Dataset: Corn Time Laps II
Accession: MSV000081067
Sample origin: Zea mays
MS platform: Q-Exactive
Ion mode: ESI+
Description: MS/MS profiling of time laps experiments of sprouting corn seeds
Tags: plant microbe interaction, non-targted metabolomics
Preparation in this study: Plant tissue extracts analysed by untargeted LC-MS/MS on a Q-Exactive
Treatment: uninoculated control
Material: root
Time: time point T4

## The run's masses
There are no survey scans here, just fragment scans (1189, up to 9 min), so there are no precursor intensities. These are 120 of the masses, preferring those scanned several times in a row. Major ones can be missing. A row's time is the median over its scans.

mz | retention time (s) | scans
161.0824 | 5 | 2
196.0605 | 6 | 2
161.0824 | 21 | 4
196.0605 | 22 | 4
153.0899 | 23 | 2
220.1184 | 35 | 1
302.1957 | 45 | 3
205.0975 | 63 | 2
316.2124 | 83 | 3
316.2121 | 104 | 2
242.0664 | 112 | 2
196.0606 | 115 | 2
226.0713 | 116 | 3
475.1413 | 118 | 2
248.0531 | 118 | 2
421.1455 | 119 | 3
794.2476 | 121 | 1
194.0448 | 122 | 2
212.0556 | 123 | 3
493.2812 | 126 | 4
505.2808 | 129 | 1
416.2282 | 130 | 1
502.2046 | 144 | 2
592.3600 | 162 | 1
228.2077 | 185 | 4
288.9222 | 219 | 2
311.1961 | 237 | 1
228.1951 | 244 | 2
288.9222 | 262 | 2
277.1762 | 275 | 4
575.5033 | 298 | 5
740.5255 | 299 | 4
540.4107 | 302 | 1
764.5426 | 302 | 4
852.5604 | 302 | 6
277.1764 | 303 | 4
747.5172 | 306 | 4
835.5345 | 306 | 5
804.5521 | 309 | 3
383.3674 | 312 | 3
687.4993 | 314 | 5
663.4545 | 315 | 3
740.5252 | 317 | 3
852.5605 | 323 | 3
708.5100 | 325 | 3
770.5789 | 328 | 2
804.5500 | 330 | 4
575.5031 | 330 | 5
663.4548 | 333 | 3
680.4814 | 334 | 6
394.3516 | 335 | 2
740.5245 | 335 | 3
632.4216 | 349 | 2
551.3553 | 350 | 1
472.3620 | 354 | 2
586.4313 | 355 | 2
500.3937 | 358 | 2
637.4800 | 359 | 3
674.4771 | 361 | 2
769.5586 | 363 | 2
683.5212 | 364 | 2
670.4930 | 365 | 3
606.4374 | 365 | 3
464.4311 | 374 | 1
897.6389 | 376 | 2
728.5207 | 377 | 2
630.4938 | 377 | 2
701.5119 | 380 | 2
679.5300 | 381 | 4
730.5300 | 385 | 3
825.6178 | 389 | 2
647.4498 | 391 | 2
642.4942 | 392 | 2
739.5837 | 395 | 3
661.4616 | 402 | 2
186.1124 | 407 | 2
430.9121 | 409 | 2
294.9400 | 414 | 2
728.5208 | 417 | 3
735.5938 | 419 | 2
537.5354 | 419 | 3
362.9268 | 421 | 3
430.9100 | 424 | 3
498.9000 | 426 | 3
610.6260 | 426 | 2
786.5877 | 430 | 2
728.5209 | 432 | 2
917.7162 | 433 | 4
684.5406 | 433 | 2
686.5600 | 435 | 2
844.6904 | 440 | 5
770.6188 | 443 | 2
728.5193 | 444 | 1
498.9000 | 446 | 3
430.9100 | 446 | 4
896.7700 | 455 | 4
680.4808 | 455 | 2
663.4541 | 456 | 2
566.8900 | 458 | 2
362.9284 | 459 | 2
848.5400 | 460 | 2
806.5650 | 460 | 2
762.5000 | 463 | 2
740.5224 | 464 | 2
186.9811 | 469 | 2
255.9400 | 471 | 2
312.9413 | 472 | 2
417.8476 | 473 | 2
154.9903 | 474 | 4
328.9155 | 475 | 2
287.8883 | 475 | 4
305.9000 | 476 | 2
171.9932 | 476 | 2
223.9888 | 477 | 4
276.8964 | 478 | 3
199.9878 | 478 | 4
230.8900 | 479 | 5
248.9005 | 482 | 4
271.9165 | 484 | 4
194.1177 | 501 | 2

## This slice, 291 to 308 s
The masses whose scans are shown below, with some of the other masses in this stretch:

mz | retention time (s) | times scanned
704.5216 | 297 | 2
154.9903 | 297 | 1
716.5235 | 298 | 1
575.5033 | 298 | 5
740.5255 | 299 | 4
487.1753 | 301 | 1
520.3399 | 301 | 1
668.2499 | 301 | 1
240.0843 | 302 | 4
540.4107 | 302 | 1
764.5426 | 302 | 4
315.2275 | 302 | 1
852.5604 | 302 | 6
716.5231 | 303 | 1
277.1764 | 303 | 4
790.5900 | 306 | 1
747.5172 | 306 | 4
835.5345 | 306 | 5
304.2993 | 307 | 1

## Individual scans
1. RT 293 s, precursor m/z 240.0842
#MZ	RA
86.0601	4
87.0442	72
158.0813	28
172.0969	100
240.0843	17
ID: Ion C9H15NNaO5+, likely [M+Na]+ of C9H15NO5; structure open. Class: Carboxylic acids and derivatives. This ion alone may not settle the call.
Peak assignments:
- 240.0843 C9H15NNaO5+ precursor
- 172.0969 C8H14NO3+ (loss of CHNaO2)
- 158.0813 C7H12NO3+ (loss of C2H3NaO2)
- 87.0442 C4H7O2+ (loss of C5H8NNaO3)
- 86.0601 C4H8NO+ (loss of C5H7NaO4)

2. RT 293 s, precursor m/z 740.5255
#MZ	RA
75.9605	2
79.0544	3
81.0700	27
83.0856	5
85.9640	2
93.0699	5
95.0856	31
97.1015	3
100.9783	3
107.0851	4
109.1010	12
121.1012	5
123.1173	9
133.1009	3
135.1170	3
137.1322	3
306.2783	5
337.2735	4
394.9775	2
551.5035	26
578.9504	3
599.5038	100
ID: PE 36:4, C41H74NO8P, [M+H]+; phosphatidylethanolamine by its class-specific fragments.
Peak assignments:
- 599.5038 C39H67O4+ (loss of C2H8NO4P)
- 551.5035 C35H67O4+ (loss of C6H8NO4P)
- 306.2783 C20H36NO+
- 123.1173 C9H15+
- 121.1012 C9H13+
- 109.1010 C8H13+
- 95.0856 C7H11+
- 93.0699 C7H9+
- 83.0856 C6H11+
- 81.0700 C6H9+

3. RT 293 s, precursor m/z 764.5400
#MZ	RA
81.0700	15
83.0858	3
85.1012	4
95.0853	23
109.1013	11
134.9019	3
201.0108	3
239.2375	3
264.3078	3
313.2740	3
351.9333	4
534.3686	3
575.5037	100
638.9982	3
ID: phosphatidylglycerol (or its isomer BMP); PG 34:2; C40H75O10P; [M+NH4]+. Only the total of carbons and double bonds is known.
Peak assignments:
- 575.5037 C37H67O4+
- 109.1013 C8H13+
- 95.0853 C7H11+
- 85.1012 C6H13+
- 81.0700 C6H9+

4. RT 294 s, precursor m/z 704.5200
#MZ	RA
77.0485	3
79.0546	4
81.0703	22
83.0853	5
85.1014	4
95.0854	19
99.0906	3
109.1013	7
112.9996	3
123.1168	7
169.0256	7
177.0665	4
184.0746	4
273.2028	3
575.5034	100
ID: Ion formula C38H75NO8P+; adduct and structure open. Class: Glycerophospholipids.
Peak assignments:
- 575.5034 C37H67O4+
- 169.0256 C4H10O5P+
- 123.1168 C9H15+
- 109.1013 C8H13+
- 95.0854 C7H11+
- 83.0853 C6H11+
- 81.0703 C6H9+

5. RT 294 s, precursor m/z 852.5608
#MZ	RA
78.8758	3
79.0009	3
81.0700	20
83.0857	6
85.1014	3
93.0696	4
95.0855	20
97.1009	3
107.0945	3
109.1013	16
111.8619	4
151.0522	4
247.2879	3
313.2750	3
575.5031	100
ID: Fragments are those of a phosphatidylinositol. Mass fits PI 34:2, C43H79O13P, as [M+NH4]+.
Peak assignments:
- 575.5031 C37H67O4+
- 109.1013 C8H13+
- 95.0855 C7H11+
- 83.0857 C6H11+
- 81.0700 C6H9+

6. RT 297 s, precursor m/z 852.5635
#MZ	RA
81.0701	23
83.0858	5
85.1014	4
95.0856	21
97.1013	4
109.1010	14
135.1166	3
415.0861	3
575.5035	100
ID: Level 3: PI 34:2 | C43H79O13P | [M+NH4]+. Only the total of carbons and double bonds is known.
Peak assignments:
- 575.5035 C37H67O4+
- 109.1010 C8H13+
- 95.0856 C7H11+
- 83.0858 C6H11+
- 81.0701 C6H9+

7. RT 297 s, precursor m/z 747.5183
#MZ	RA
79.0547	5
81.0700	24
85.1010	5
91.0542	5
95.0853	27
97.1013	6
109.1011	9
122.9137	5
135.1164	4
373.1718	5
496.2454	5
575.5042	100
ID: Elutes with scan 3, and together they fit one molecule, C40H75O10P, as [M+NH4]+ there and [M+H]+ here. That would make the ion C40H76O10P+.
Peak assignments:
- 575.5042 C37H67O4+ (loss of C3H9O6P)
- 135.1164 C10H15+
- 109.1011 C8H13+
- 97.1013 C7H13+
- 95.0853 C7H11+
- 91.0542 C7H7+
- 85.1010 C6H13+
- 81.0700 C6H9+
- 79.0547 C6H7+

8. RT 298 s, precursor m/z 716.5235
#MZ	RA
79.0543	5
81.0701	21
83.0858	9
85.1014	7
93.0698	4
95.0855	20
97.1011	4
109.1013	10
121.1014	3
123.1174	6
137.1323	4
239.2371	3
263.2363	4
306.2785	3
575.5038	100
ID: Lipid: PE 34:2 (C39H74NO8P, [M+H]+).
Peak assignments:
- 575.5038 C37H67O4+ (loss of C2H8NO4P)
- 263.2363 C18H31O+
- 137.1323 C10H17+
- 123.1174 C9H15+
- 109.1013 C8H13+
- 97.1011 C7H13+
- 95.0855 C7H11+
- 85.1014 C6H13+
- 83.0858 C6H11+
- 81.0701 C6H9+
- 79.0543 C6H7+

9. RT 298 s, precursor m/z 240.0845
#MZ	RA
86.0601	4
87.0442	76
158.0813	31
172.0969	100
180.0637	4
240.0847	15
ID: Ion C9H15NNaO5+, likely [M+Na]+ of C9H15NO5; structure open. This ion alone may not settle the call.
Peak assignments:
- 240.0847 C9H15NNaO5+ precursor
- 180.0637 C7H11NNaO3+ (loss of C2H4O2)
- 172.0969 C8H14NO3+ (loss of CHNaO2)
- 158.0813 C7H12NO3+ (loss of C2H3NaO2)
- 87.0442 C4H7O2+ (loss of C5H8NNaO3)
- 86.0601 C4H8NO+ (loss of C5H7NaO4)

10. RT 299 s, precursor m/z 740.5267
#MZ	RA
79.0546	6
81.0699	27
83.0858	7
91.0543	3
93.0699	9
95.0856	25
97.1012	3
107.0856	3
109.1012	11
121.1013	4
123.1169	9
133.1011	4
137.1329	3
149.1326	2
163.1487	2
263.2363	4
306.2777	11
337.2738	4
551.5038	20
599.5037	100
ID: Level 3: PE 36:4 | C41H74NO8P | [M+H]+.
Peak assignments:
- 599.5037 C39H67O4+ (loss of C2H8NO4P)
- 551.5038 C35H67O4+ (loss of C6H8NO4P)
- 123.1169 C9H15+
- 109.1012 C8H13+
- 95.0856 C7H11+
- 93.0699 C7H9+
- 83.0858 C6H11+
- 81.0699 C6H9+
- 79.0546 C6H7+

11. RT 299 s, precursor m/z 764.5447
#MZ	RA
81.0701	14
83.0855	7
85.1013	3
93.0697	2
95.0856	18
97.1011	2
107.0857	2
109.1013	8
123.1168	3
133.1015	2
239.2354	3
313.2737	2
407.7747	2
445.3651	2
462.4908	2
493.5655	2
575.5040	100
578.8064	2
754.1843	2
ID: [M+NH4]+ of PG 34:2, C40H75O10P (rule-based lipid annotation).
Peak assignments:
- 575.5040 C37H67O4+
- 109.1013 C8H13+
- 95.0856 C7H11+
- 83.0855 C6H11+
- 81.0701 C6H9+

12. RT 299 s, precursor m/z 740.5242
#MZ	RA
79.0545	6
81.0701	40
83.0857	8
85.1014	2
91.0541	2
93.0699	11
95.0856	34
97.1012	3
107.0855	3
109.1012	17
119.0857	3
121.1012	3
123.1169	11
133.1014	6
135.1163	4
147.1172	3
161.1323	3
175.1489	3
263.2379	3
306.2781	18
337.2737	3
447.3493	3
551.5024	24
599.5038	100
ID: Fragments are those of a phosphatidylethanolamine. Mass fits PE 36:4, C41H74NO8P, as [M+H]+.
Peak assignments:
- 599.5038 C39H67O4+ (loss of C2H8NO4P)
- 551.5024 C35H67O4+ (loss of C6H8NO4P)
- 306.2781 C20H36NO+
- 133.1014 C10H13+
- 123.1169 C9H15+
- 109.1012 C8H13+
- 95.0856 C7H11+
- 93.0699 C7H9+
- 83.0857 C6H11+
- 81.0701 C6H9+
- 79.0545 C6H7+

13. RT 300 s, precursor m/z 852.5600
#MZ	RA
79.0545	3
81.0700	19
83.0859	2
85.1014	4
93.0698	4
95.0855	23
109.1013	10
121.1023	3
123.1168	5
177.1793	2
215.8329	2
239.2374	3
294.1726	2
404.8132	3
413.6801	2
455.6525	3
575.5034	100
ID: phosphatidylinositol; PI 34:2; C43H79O13P; [M+NH4]+.
Peak assignments:
- 575.5034 C37H67O4+
- 123.1168 C9H15+
- 109.1013 C8H13+
- 95.0855 C7H11+
- 85.1014 C6H13+
- 81.0700 C6H9+

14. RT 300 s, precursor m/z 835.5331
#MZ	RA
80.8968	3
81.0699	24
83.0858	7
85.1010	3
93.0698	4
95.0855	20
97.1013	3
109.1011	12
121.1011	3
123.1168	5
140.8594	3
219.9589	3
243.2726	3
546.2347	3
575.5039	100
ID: Elutes with scan 5, and the two masses fit one molecule, C43H79O13P, as [M+NH4]+ there and [M+H]+ here. So this ion is probably C43H80O13P+.
Peak assignments:
- 575.5039 C37H67O4+
- 123.1168 C9H15+
- 109.1011 C8H13+
- 95.0855 C7H11+
- 83.0858 C6H11+
- 81.0699 C6H9+

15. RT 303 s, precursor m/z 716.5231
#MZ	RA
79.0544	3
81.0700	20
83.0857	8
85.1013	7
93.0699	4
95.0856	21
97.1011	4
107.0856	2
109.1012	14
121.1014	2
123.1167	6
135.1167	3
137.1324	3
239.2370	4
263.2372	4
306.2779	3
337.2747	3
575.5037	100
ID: Lipid: PE 34:2 (C39H74NO8P, [M+H]+).
Peak assignments:
- 575.5037 C37H67O4+ (loss of C2H8NO4P)
- 123.1167 C9H15+
- 109.1012 C8H13+
- 95.0856 C7H11+
- 85.1013 C6H13+
- 83.0857 C6H11+
- 81.0700 C6H9+

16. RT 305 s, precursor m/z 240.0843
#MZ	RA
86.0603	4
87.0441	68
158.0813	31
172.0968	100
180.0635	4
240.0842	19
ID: Ion C9H15NNaO5+, likely [M+Na]+ of C9H15NO5; structure open. Class: Carboxylic acids and derivatives. This ion alone may not settle the call.
Peak assignments:
- 240.0842 C9H15NNaO5+ precursor
- 172.0968 C8H14NO3+ (loss of CHNaO2)
- 158.0813 C7H12NO3+ (loss of C2H3NaO2)
- 87.0441 C4H7O2+ (loss of C5H8NNaO3)

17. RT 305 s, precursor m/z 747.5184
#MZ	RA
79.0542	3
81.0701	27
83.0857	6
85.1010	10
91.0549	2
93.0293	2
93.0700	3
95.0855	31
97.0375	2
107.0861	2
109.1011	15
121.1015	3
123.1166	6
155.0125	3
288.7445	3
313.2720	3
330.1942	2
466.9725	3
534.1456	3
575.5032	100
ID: Appears at about the same time as scan 3, and together they fit one molecule, C40H75O10P, as [M+NH4]+ there and [M+H]+ here. So this ion is probably C40H76O10P+.
Peak assignments:
- 575.5032 C37H67O4+ (loss of C3H9O6P)
- 123.1166 C9H15+
- 109.1011 C8H13+
- 95.0855 C7H11+
- 85.1010 C6H13+
- 83.0857 C6H11+
- 81.0701 C6H9+

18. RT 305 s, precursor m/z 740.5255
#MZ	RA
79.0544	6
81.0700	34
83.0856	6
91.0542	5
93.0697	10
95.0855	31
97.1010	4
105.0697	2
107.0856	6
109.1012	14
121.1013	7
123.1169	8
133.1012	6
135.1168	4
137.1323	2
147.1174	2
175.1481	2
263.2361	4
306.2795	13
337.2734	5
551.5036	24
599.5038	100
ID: Lipid: PE 36:4 (C41H74NO8P, [M+H]+).
Peak assignments:
- 599.5038 C39H67O4+ (loss of C2H8NO4P)
- 551.5036 C35H67O4+ (loss of C6H8NO4P)
- 337.2734 C21H37O3+
- 306.2795 C20H36NO+
- 263.2361 C18H31O+
- 133.1012 C10H13+
- 123.1169 C9H15+
- 121.1013 C9H13+
- 109.1012 C8H13+
- 107.0856 C8H11+
- 97.1010 C7H13+
- 95.0855 C7H11+
- 93.0697 C7H9+
- 91.0542 C7H7+
- 83.0856 C6H11+
- 81.0700 C6H9+
- 79.0544 C6H7+

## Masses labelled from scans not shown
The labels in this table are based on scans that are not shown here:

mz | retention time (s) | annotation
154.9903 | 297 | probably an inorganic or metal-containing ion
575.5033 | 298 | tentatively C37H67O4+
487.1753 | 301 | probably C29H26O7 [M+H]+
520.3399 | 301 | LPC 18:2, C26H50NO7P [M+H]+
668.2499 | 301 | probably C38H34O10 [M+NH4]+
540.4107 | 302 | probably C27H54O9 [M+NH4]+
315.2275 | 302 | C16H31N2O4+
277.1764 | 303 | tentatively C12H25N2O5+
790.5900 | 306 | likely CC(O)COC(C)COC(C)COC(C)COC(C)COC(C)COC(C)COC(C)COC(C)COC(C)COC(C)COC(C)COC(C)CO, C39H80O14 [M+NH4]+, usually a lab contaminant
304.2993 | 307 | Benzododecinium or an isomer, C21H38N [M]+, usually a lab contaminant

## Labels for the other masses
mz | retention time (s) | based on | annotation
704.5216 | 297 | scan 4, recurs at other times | C38H75NO8P+ (perhaps background, or a peak's tail)
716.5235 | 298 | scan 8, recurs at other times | PE 34:2, C39H74NO8P [M+H]+ (perhaps background, or a peak's tail)
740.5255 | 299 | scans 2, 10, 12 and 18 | PE 36:4, C41H74NO8P [M+H]+
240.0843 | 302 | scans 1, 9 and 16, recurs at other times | probably C9H15NO5 [M+Na]+ (perhaps background, or a peak's tail)
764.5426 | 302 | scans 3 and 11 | PG 34:2 or its isomer BMP, C40H75O10P [M+NH4]+
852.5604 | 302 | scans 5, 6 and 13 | PI 34:2, C43H79O13P [M+NH4]+
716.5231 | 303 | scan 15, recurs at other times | PE 34:2, C39H74NO8P [M+H]+ (perhaps background, or a peak's tail)
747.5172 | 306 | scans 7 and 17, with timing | probably [M+H]+ of the molecule that gives 764.5426 (PG 34:2 or its isomer BMP)
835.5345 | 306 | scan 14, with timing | probably [M+H]+ of the molecule that gives 852.5604 (PI 34:2)

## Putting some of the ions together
- At 302 s, 2 masses probably come from one molecule, PG 34:2 or its isomer BMP (C40H75O10P): 764.5426 [M+NH4]+ and 747.5172 [M+H]+.
- At 302 s, 2 masses probably come from one molecule, PI 34:2 (C43H79O13P): 852.5604 [M+NH4]+ and 835.5345 [M+H]+.